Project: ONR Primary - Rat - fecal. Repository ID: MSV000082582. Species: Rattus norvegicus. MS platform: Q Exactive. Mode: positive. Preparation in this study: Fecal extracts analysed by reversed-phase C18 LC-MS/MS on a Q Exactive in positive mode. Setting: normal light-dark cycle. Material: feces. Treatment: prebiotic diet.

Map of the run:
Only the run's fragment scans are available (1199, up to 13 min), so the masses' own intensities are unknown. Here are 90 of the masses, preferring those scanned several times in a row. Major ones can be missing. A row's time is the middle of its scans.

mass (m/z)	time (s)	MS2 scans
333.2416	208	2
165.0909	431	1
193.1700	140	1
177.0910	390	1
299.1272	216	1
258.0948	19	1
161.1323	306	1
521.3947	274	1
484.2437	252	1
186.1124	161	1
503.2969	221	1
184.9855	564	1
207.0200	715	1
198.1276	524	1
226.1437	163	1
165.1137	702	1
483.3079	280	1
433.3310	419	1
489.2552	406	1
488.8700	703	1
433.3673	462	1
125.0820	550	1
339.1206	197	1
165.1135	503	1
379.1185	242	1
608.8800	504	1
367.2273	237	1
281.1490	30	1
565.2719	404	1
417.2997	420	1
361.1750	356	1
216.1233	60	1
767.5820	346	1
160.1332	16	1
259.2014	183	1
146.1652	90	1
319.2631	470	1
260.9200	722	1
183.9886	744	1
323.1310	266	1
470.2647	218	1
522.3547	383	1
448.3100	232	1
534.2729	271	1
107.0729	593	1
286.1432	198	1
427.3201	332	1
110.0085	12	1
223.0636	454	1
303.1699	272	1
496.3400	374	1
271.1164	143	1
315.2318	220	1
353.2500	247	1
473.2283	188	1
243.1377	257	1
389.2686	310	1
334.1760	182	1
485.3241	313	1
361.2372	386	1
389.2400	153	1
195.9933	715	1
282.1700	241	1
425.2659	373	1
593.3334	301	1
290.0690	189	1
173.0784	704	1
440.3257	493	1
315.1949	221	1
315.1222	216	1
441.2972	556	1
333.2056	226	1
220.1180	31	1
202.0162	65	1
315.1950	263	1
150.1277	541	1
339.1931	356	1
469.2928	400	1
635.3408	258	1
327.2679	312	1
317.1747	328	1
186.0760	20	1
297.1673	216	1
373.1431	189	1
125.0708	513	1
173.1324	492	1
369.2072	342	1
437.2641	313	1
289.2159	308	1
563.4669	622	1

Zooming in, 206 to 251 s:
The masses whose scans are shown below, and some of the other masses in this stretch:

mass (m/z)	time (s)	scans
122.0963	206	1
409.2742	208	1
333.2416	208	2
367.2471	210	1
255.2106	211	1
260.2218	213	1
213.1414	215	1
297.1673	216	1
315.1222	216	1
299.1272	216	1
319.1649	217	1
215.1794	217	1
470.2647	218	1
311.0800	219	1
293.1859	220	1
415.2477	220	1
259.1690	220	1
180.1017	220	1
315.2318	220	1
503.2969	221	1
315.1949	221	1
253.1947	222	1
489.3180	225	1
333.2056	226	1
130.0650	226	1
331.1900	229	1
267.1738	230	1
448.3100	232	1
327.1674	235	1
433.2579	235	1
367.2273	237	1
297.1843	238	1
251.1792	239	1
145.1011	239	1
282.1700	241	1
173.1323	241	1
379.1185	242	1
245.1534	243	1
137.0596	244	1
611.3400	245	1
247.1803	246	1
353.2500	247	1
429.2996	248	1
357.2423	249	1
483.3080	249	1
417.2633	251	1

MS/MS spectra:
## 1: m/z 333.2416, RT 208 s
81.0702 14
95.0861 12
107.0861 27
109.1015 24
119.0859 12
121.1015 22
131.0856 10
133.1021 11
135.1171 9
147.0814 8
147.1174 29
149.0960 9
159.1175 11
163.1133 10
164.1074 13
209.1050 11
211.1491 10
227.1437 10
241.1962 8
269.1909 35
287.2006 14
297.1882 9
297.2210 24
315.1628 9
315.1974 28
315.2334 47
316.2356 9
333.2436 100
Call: Ion formula C21H33O3+; adduct and structure open. Confidence 1.00. Likely class: Steroids and steroid derivatives.
Peaks:
m/z 81.0702 C6H9+
m/z 95.0861 C7H11+
m/z 107.0861 C8H11+
m/z 109.1015 C8H13+
m/z 119.0859 C9H11+
m/z 121.1015 C9H13+
m/z 131.0856 C10H11+
m/z 133.1021 C10H13+
m/z 135.1171 C10H15+
m/z 147.0814 C10H11O+
m/z 147.1174 C11H15+
m/z 149.0960 C10H13O+
m/z 159.1175 C12H15+
m/z 241.1962 C18H25+
m/z 269.1909 C19H25O+
m/z 287.2006 C19H27O2+
m/z 297.2210 C21H29O+
m/z 315.2334 C21H31O2+
m/z 333.2436 C21H33O3+ (precursor)

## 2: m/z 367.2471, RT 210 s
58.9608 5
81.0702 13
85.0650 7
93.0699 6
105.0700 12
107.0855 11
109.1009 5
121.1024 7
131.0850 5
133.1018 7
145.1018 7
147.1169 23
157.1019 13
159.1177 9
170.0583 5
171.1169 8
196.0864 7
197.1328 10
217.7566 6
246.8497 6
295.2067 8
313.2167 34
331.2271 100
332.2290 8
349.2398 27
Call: Likely formula C21H34O5 ([M+H]+, ion C21H35O5+). Confidence 0.78.
Ranked candidates for C21H34O5 [M+H]+:
Cortolone, CC12CCC(O)CC1CCC1C2C(=O)CC2(C)C1CCC2(O)C(O)CO 0.32
15(R)-15-methyl Prostaglandin D2, CCCCCC(C)(O)C=CC1C(=O)CC(O)C1CC=CCCCC(=O)O 0.05
none of these 0.63
Peaks:
m/z 81.0702 C6H9+
m/z 85.0650 C5H9O+
m/z 93.0699 C7H9+
m/z 105.0700 C8H9+
m/z 107.0855 C8H11+
m/z 109.1009 C8H13+
m/z 131.0850 C10H11+
m/z 133.1018 C10H13+
m/z 145.1018 C11H13+
m/z 147.1169 C11H15+
m/z 157.1019 C12H13+
m/z 159.1177 C12H15+
m/z 171.1169 C13H15+
m/z 197.1328 C15H17+
m/z 295.2067 C21H27O+
m/z 313.2167 C21H29O2+
m/z 331.2271 C21H31O3+

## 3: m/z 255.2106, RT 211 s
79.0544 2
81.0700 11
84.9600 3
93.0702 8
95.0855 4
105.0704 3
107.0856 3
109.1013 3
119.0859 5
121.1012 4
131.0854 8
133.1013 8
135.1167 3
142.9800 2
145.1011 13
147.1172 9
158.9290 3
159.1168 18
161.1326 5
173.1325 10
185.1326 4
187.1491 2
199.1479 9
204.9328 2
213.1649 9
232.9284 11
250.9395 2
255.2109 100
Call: Ion formula C19H27+; adduct and structure open. Confidence 1.00.
Ranked candidates for C19H30O2 [M+H-2H2O]+:
CC12C=CCC1C1C(O)CC3CC(O)CCC3(C)C1CC2 0.08
CC12C=CC3C(CCC4CC(O)CCC43C)C1CCC2O 0.05
Cetadiol, CC12CCC3C(CC=C4CC(O)CCC43C)C1CC(O)C2 0.03
none of these 0.84
Peaks:
m/z 79.0544 C6H7+
m/z 81.0700 C6H9+
m/z 93.0702 C7H9+
m/z 95.0855 C7H11+
m/z 105.0704 C8H9+
m/z 107.0856 C8H11+
m/z 109.1013 C8H13+
m/z 119.0859 C9H11+
m/z 121.1012 C9H13+
m/z 131.0854 C10H11+
m/z 133.1013 C10H13+
m/z 135.1167 C10H15+
m/z 145.1011 C11H13+
m/z 147.1172 C11H15+
m/z 159.1168 C12H15+
m/z 161.1326 C12H17+
m/z 173.1325 C13H17+
m/z 185.1326 C14H17+
m/z 187.1491 C14H19+
m/z 199.1479 C15H19+
m/z 213.1649 C16H21+
m/z 255.2109 C19H27+ (precursor)

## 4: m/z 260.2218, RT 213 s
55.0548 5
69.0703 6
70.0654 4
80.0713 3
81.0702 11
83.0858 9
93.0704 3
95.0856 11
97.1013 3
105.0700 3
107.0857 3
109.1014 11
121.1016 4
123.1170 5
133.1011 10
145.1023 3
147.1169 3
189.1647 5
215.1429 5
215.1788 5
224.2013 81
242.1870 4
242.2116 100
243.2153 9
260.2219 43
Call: Likely formula C14H29NO3 ([M+H]+, ion C14H30NO3+). Confidence 0.99. Likely class: Fatty Acyls.
Peaks:
m/z 55.0548 C4H7+
m/z 69.0703 C5H9+
m/z 81.0702 C6H9+
m/z 83.0858 C6H11+
m/z 95.0856 C7H11+
m/z 109.1014 C8H13+
m/z 121.1016 C9H13+
m/z 123.1170 C9H15+
m/z 133.1011 C10H13+
m/z 189.1647 C14H21+
m/z 224.2013 C14H26NO+
m/z 242.2116 C14H28NO2+
m/z 260.2219 C14H30NO3+ (precursor)

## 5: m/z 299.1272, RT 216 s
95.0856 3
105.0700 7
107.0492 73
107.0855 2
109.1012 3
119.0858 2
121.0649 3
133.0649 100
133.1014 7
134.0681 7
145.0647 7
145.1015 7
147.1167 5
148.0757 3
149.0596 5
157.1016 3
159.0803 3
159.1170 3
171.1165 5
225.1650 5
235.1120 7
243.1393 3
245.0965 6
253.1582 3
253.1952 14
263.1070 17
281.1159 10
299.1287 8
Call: [M+H]+ of C18H18O4. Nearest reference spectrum Enterolactone, O=C1OCC(Cc2cccc(O)c2)C1Cc1cccc(O)c1; the fit is partial, so an isomer is as likely.
Peaks:
m/z 105.0700 C8H9+
m/z 107.0492 C7H7O+
m/z 121.0649 C8H9O+
m/z 133.0649 C9H9O+
m/z 145.0647 C10H9O+
m/z 149.0596 C9H9O2+
m/z 159.0803 C11H11O+
m/z 235.1120 C17H15O+
m/z 245.0965 C18H13O+
m/z 263.1070 C18H15O2+
m/z 299.1287 C18H19O4+ (precursor)

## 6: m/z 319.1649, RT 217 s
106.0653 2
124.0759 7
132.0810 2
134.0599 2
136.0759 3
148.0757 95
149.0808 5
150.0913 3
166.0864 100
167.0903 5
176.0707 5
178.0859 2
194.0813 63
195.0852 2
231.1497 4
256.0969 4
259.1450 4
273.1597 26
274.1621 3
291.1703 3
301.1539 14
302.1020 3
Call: Likely formula C17H22N2O4 ([M+H]+, ion C17H23N2O4+). Confidence 0.96.
Peaks:
m/z 124.0759 C7H10NO+
m/z 148.0757 C9H10NO+
m/z 166.0864 C9H12NO2+
m/z 176.0707 C10H10NO2+
m/z 194.0813 C10H12NO3+
m/z 273.1597 C16H21N2O2+
m/z 301.1539 C17H21N2O3+

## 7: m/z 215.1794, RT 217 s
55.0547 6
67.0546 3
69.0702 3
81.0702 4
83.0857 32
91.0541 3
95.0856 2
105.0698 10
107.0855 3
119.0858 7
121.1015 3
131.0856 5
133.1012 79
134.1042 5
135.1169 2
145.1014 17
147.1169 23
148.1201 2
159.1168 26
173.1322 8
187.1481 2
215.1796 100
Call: Ion formula C16H23+; adduct and structure open. Confidence 1.00.
Peaks:
m/z 55.0547 C4H7+
m/z 81.0702 C6H9+
m/z 83.0857 C6H11+
m/z 105.0698 C8H9+
m/z 119.0858 C9H11+
m/z 131.0856 C10H11+
m/z 133.1012 C10H13+
m/z 145.1014 C11H13+
m/z 147.1169 C11H15+
m/z 159.1168 C12H15+
m/z 173.1322 C13H17+
m/z 215.1796 C16H23+ (precursor)

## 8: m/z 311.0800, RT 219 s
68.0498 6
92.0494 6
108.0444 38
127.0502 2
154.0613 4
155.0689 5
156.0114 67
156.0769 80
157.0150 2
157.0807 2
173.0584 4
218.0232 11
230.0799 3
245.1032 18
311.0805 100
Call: [M+H]+, C12H14N4O4S, COc1cc(NS(=O)(=O)c2ccc(N)cc2)nc(OC)n1, Sulfadimethoxine [level 2] The spectrum does not separate it from Sulfadoxine (COc1ncnc(NS(=O)(=O)c2ccc(N)cc2)c1OC).
Peaks:
m/z 92.0494 C6H6N+
m/z 108.0444 C6H6NO+
m/z 127.0502 C5H7N2O2+
m/z 154.0613 C6H8N3O2+
m/z 156.0114 C6H6NO2S+
m/z 156.0769 C6H10N3O2+
m/z 218.0232 C6H8N3O4S+
m/z 245.1032 C12H13N4O2+
m/z 311.0805 C12H15N4O4S+ (precursor)

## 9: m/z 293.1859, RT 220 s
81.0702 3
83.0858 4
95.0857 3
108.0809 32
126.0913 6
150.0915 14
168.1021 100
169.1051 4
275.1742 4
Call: Ion formula C16H25N2O3+; adduct and structure open. Confidence 0.98.
Peaks:
m/z 83.0858 C6H11+
m/z 108.0809 C7H10N+
m/z 126.0913 C7H12NO+
m/z 150.0915 C9H12NO+
m/z 168.1021 C9H14NO2+

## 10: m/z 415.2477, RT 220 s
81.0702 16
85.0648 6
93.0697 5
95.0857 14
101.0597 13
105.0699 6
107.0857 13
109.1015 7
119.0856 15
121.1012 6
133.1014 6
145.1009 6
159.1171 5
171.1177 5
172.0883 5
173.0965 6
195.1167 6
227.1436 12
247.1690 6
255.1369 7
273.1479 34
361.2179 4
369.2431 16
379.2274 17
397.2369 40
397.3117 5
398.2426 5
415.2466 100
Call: Ion formula C25H35O5+; adduct and structure open. Confidence 0.98.
Peaks:
m/z 81.0702 C6H9+
m/z 85.0648 C5H9O+
m/z 93.0697 C7H9+
m/z 95.0857 C7H11+
m/z 101.0597 C5H9O2+
m/z 105.0699 C8H9+
m/z 107.0857 C8H11+
m/z 109.1015 C8H13+
m/z 119.0856 C9H11+
m/z 121.1012 C9H13+
m/z 133.1014 C10H13+
m/z 145.1009 C11H13+
m/z 159.1171 C12H15+
m/z 171.1177 C13H15+
m/z 172.0883 C12H12O+•
m/z 173.0965 C12H13O+
m/z 195.1167 C15H15+
m/z 227.1436 C16H19O+
m/z 247.1690 C16H23O2+
m/z 273.1479 C17H21O3+
m/z 361.2179 C25H29O2+
m/z 369.2431 C24H33O3+
m/z 379.2274 C25H31O3+
m/z 397.2369 C25H33O4+
m/z 415.2466 C25H35O5+ (precursor)

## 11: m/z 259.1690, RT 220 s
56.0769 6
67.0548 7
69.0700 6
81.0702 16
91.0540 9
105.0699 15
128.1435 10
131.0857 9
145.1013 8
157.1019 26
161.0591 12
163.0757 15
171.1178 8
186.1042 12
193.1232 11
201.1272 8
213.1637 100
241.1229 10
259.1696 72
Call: Ion formula C17H23O2+; adduct and structure open. Confidence 1.00.
Peaks:
m/z 67.0548 C5H7+
m/z 69.0700 C5H9+
m/z 81.0702 C6H9+
m/z 91.0540 C7H7+
m/z 105.0699 C8H9+
m/z 131.0857 C10H11+
m/z 145.1013 C11H13+
m/z 157.1019 C12H13+
m/z 161.0591 C10H9O2+
m/z 163.0757 C10H11O2+
m/z 171.1178 C13H15+
m/z 186.1042 C13H14O+•
m/z 193.1232 C12H17O2+
m/z 201.1272 C14H17O+
m/z 213.1637 C16H21+
m/z 259.1696 C17H23O2+ (precursor)

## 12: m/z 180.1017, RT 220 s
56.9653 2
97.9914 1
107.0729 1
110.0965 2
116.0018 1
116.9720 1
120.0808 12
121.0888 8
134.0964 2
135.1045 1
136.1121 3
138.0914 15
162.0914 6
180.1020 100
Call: Ion formula C10H14NO2+; adduct and structure open. Confidence 0.99.
Peaks:
m/z 110.0965 C7H12N+
m/z 120.0808 C8H10N+
m/z 121.0888 C8H11N+•
m/z 134.0964 C9H12N+
m/z 136.1121 C9H14N+
m/z 138.0914 C8H12NO+
m/z 162.0914 C10H12NO+
m/z 180.1020 C10H14NO2+ (precursor)

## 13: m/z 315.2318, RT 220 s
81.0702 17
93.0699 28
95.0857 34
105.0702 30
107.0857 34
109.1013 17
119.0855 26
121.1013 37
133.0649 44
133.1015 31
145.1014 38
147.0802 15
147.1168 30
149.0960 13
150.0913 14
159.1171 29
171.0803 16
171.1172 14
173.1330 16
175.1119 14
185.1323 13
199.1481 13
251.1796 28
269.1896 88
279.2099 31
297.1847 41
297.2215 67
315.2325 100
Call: Ion formula C21H31O2+; adduct and structure open. Confidence 1.00.
Peaks:
m/z 81.0702 C6H9+
m/z 93.0699 C7H9+
m/z 95.0857 C7H11+
m/z 105.0702 C8H9+
m/z 107.0857 C8H11+
m/z 109.1013 C8H13+
m/z 119.0855 C9H11+
m/z 121.1013 C9H13+
m/z 133.0649 C9H9O+
m/z 133.1015 C10H13+
m/z 145.1014 C11H13+
m/z 147.0802 C10H11O+
m/z 147.1168 C11H15+
m/z 149.0960 C10H13O+
m/z 159.1171 C12H15+
m/z 171.0803 C12H11O+
m/z 171.1172 C13H15+
m/z 173.1330 C13H17+
m/z 175.1119 C12H15O+
m/z 185.1323 C14H17+
m/z 199.1481 C15H19+
m/z 251.1796 C19H23+
m/z 269.1896 C19H25O+
m/z 279.2099 C21H27+
m/z 297.2215 C21H29O+
m/z 315.2325 C21H31O2+ (precursor)

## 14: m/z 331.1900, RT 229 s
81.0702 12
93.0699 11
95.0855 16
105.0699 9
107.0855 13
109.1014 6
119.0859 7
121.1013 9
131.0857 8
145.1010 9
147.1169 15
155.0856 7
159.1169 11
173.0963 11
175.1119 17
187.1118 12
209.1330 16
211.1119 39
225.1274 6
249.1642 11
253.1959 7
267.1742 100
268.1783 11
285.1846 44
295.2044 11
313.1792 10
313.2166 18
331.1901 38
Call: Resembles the [M+H]+ spectrum of 7beta,18-Dihydroxykaurenolide (C=C1CC23CC1CCC2C1(C)CCCC2(CO)C(=O)OC(C21)C3O, m/z 333.2060); the precursor differs by -H2. Likely C20H26O4, observed as [M+H]+. The formula is firmer than the structure.
Peaks:
m/z 81.0702 C6H9+
m/z 93.0699 C7H9+
m/z 95.0855 C7H11+
m/z 105.0699 C8H9+
m/z 107.0855 C8H11+
m/z 119.0859 C9H11+
m/z 121.1013 C9H13+
m/z 131.0857 C10H11+
m/z 145.1010 C11H13+
m/z 147.1169 C11H15+
m/z 155.0856 C12H11+
m/z 159.1169 C12H15+
m/z 173.0963 C12H13O+
m/z 175.1119 C12H15O+
m/z 209.1330 C16H17+
m/z 211.1119 C15H15O+
m/z 249.1642 C19H21+
m/z 267.1742 C19H23O+
m/z 285.1846 C19H25O2+
m/z 313.1792 C20H25O3+
m/z 331.1901 C20H27O4+ (precursor)

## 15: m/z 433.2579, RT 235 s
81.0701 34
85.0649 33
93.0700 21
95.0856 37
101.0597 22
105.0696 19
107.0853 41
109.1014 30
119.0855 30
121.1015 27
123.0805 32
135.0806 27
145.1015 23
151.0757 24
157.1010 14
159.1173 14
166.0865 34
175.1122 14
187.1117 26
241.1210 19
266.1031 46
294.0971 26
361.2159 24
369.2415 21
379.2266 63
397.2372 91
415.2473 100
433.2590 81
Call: Ion formula C25H37O6+; adduct and structure open. Confidence 1.00.
Peaks:
m/z 81.0701 C6H9+
m/z 85.0649 C5H9O+
m/z 93.0700 C7H9+
m/z 95.0856 C7H11+
m/z 101.0597 C5H9O2+
m/z 105.0696 C8H9+
m/z 107.0853 C8H11+
m/z 109.1014 C8H13+
m/z 119.0855 C9H11+
m/z 121.1015 C9H13+
m/z 123.0805 C8H11O+
m/z 135.0806 C9H11O+
m/z 145.1015 C11H13+
m/z 151.0757 C9H11O2+
m/z 157.1010 C12H13+
m/z 159.1173 C12H15+
m/z 175.1122 C12H15O+
m/z 187.1117 C13H15O+
m/z 361.2159 C25H29O2+
m/z 369.2415 C24H33O3+
m/z 379.2266 C25H31O3+
m/z 397.2372 C25H33O4+
m/z 415.2473 C25H35O5+
m/z 433.2590 C25H37O6+ (precursor)

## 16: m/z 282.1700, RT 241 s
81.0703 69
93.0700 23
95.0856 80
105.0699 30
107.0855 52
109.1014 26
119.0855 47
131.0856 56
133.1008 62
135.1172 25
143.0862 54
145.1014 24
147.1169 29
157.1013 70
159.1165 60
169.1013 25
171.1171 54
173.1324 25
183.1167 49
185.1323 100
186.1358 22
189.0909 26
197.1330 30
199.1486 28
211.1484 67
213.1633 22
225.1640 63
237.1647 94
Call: Likely formula C15H20O4 ([M+NH4]+, ion C15H24NO4+). Confidence 0.97.
Peaks:
m/z 81.0703 C6H9+
m/z 93.0700 C7H9+
m/z 95.0856 C7H11+
m/z 105.0699 C8H9+
m/z 107.0855 C8H11+
m/z 109.1014 C8H13+
m/z 119.0855 C9H11+
m/z 131.0856 C10H11+
m/z 133.1008 C10H13+
m/z 135.1172 C10H15+
m/z 143.0862 C11H11+
m/z 145.1014 C11H13+
m/z 147.1169 C11H15+
m/z 157.1013 C12H13+
m/z 159.1165 C12H15+
m/z 169.1013 C13H13+
m/z 171.1171 C13H15+
m/z 173.1324 C13H17+
m/z 183.1167 C14H15+
m/z 185.1323 C14H17+
m/z 189.0909 C12H13O2+

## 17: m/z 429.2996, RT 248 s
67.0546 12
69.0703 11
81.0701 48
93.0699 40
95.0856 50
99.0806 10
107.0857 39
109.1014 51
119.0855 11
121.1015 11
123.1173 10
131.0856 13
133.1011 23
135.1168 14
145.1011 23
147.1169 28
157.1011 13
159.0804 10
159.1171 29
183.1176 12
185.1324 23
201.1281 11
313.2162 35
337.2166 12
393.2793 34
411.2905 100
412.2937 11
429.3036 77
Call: Level 3: related to the [M+H-H2O]+ ion of Ecdysone, CC(C(O)CCC(C)(C)O)C1CCC2(O)C3=CC(=O)C4CC(O)C(O)CC4(C)C3CCC12C, with -H2O (-18.0106 Da). Ion formula C27H41O4+. The scaffold is a hypothesis.
Peaks:
m/z 67.0546 C5H7+
m/z 69.0703 C5H9+
m/z 81.0701 C6H9+
m/z 93.0699 C7H9+
m/z 95.0856 C7H11+
m/z 99.0806 C6H11O+
m/z 107.0857 C8H11+
m/z 109.1014 C8H13+
m/z 119.0855 C9H11+
m/z 121.1015 C9H13+
m/z 131.0856 C10H11+
m/z 133.1011 C10H13+
m/z 145.1011 C11H13+
m/z 147.1169 C11H15+
m/z 157.1011 C12H13+
m/z 159.1171 C12H15+
m/z 183.1176 C14H15+
m/z 185.1324 C14H17+
m/z 313.2162 C21H29O2+
m/z 393.2793 C27H37O2+
m/z 411.2905 C27H39O3+
m/z 429.3036 C27H41O4+ (precursor)

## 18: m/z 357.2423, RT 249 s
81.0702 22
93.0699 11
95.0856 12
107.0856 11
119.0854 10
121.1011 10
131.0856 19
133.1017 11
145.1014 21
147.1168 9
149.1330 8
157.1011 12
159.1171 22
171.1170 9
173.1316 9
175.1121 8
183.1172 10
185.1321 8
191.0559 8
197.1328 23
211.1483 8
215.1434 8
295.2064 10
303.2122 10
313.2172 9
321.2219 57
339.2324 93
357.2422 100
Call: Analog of 9-acetyl-17-hydroxy-10,14-dimethyl-20-oxahexacyclo[11.9.0.0<2,10>.0<4,9>.0<14, 19>.0<19,21>]docosane (CC(=O)C12CCCCC1CC1C3CC4OC45CC(O)CCC5(C)C3CCC12C); mass difference -30.0470, -C2H6. Formula C23H32O3, [M+H]+. The link is tentative.
Peaks:
m/z 81.0702 C6H9+
m/z 93.0699 C7H9+
m/z 95.0856 C7H11+
m/z 107.0856 C8H11+
m/z 119.0854 C9H11+
m/z 121.1011 C9H13+
m/z 131.0856 C10H11+
m/z 133.1017 C10H13+
m/z 145.1014 C11H13+
m/z 147.1168 C11H15+
m/z 149.1330 C11H17+
m/z 157.1011 C12H13+
m/z 159.1171 C12H15+
m/z 171.1170 C13H15+
m/z 175.1121 C12H15O+
m/z 183.1172 C14H15+
m/z 185.1321 C14H17+
m/z 197.1328 C15H17+
m/z 211.1483 C16H19+
m/z 295.2064 C21H27O+
m/z 303.2122 C23H27+
m/z 321.2219 C23H29O+
m/z 339.2324 C23H31O2+
m/z 357.2422 C23H33O3+ (precursor)

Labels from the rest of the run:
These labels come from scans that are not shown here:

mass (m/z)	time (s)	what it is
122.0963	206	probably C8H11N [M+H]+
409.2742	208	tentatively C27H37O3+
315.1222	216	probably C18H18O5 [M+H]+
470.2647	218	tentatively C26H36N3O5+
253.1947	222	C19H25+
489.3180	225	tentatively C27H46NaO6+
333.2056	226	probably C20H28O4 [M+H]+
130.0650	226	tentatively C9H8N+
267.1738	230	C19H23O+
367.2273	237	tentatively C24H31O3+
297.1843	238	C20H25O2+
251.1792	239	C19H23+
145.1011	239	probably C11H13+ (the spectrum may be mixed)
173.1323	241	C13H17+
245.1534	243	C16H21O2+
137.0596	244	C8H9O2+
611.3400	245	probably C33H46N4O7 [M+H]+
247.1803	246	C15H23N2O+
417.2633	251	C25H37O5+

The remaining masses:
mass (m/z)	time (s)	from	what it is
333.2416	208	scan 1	C21H33O3+
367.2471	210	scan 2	probably C21H34O5 [M+H]+
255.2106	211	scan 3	C19H27+
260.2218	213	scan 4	probably C14H29NO3 [M+H]+
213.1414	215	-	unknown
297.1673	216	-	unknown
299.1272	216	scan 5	tentatively Enterolactone or an isomer, C18H18O4 [M+H]+
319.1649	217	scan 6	probably C17H22N2O4 [M+H]+
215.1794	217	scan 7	C16H23+
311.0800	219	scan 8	putatively Sulfadimethoxine or an isomer, C12H14N4O4S [M+H]+, often an added standard
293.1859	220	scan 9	C16H25N2O3+
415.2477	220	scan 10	C25H35O5+
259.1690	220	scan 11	C17H23O2+
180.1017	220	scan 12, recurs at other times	C10H14NO2+ (perhaps background, or a peak's tail)
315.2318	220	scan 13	C21H31O2+
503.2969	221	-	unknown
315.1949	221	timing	probably [M+H-H2O]+ of the molecule that gives 333.2056 (C20H28O4)
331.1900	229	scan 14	probably C20H26O4 [M+H]+
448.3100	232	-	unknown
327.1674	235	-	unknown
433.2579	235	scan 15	C25H37O6+
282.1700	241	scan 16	probably C15H20O4 [M+NH4]+
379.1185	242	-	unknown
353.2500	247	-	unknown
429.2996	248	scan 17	C27H41O4+
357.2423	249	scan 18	probably C23H32O3 [M+H]+
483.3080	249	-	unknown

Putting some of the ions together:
- At 226 s, 2 masses probably come from one molecule, C20H28O4: 333.2056 [M+H]+ and 315.1949 [M+H-H2O]+.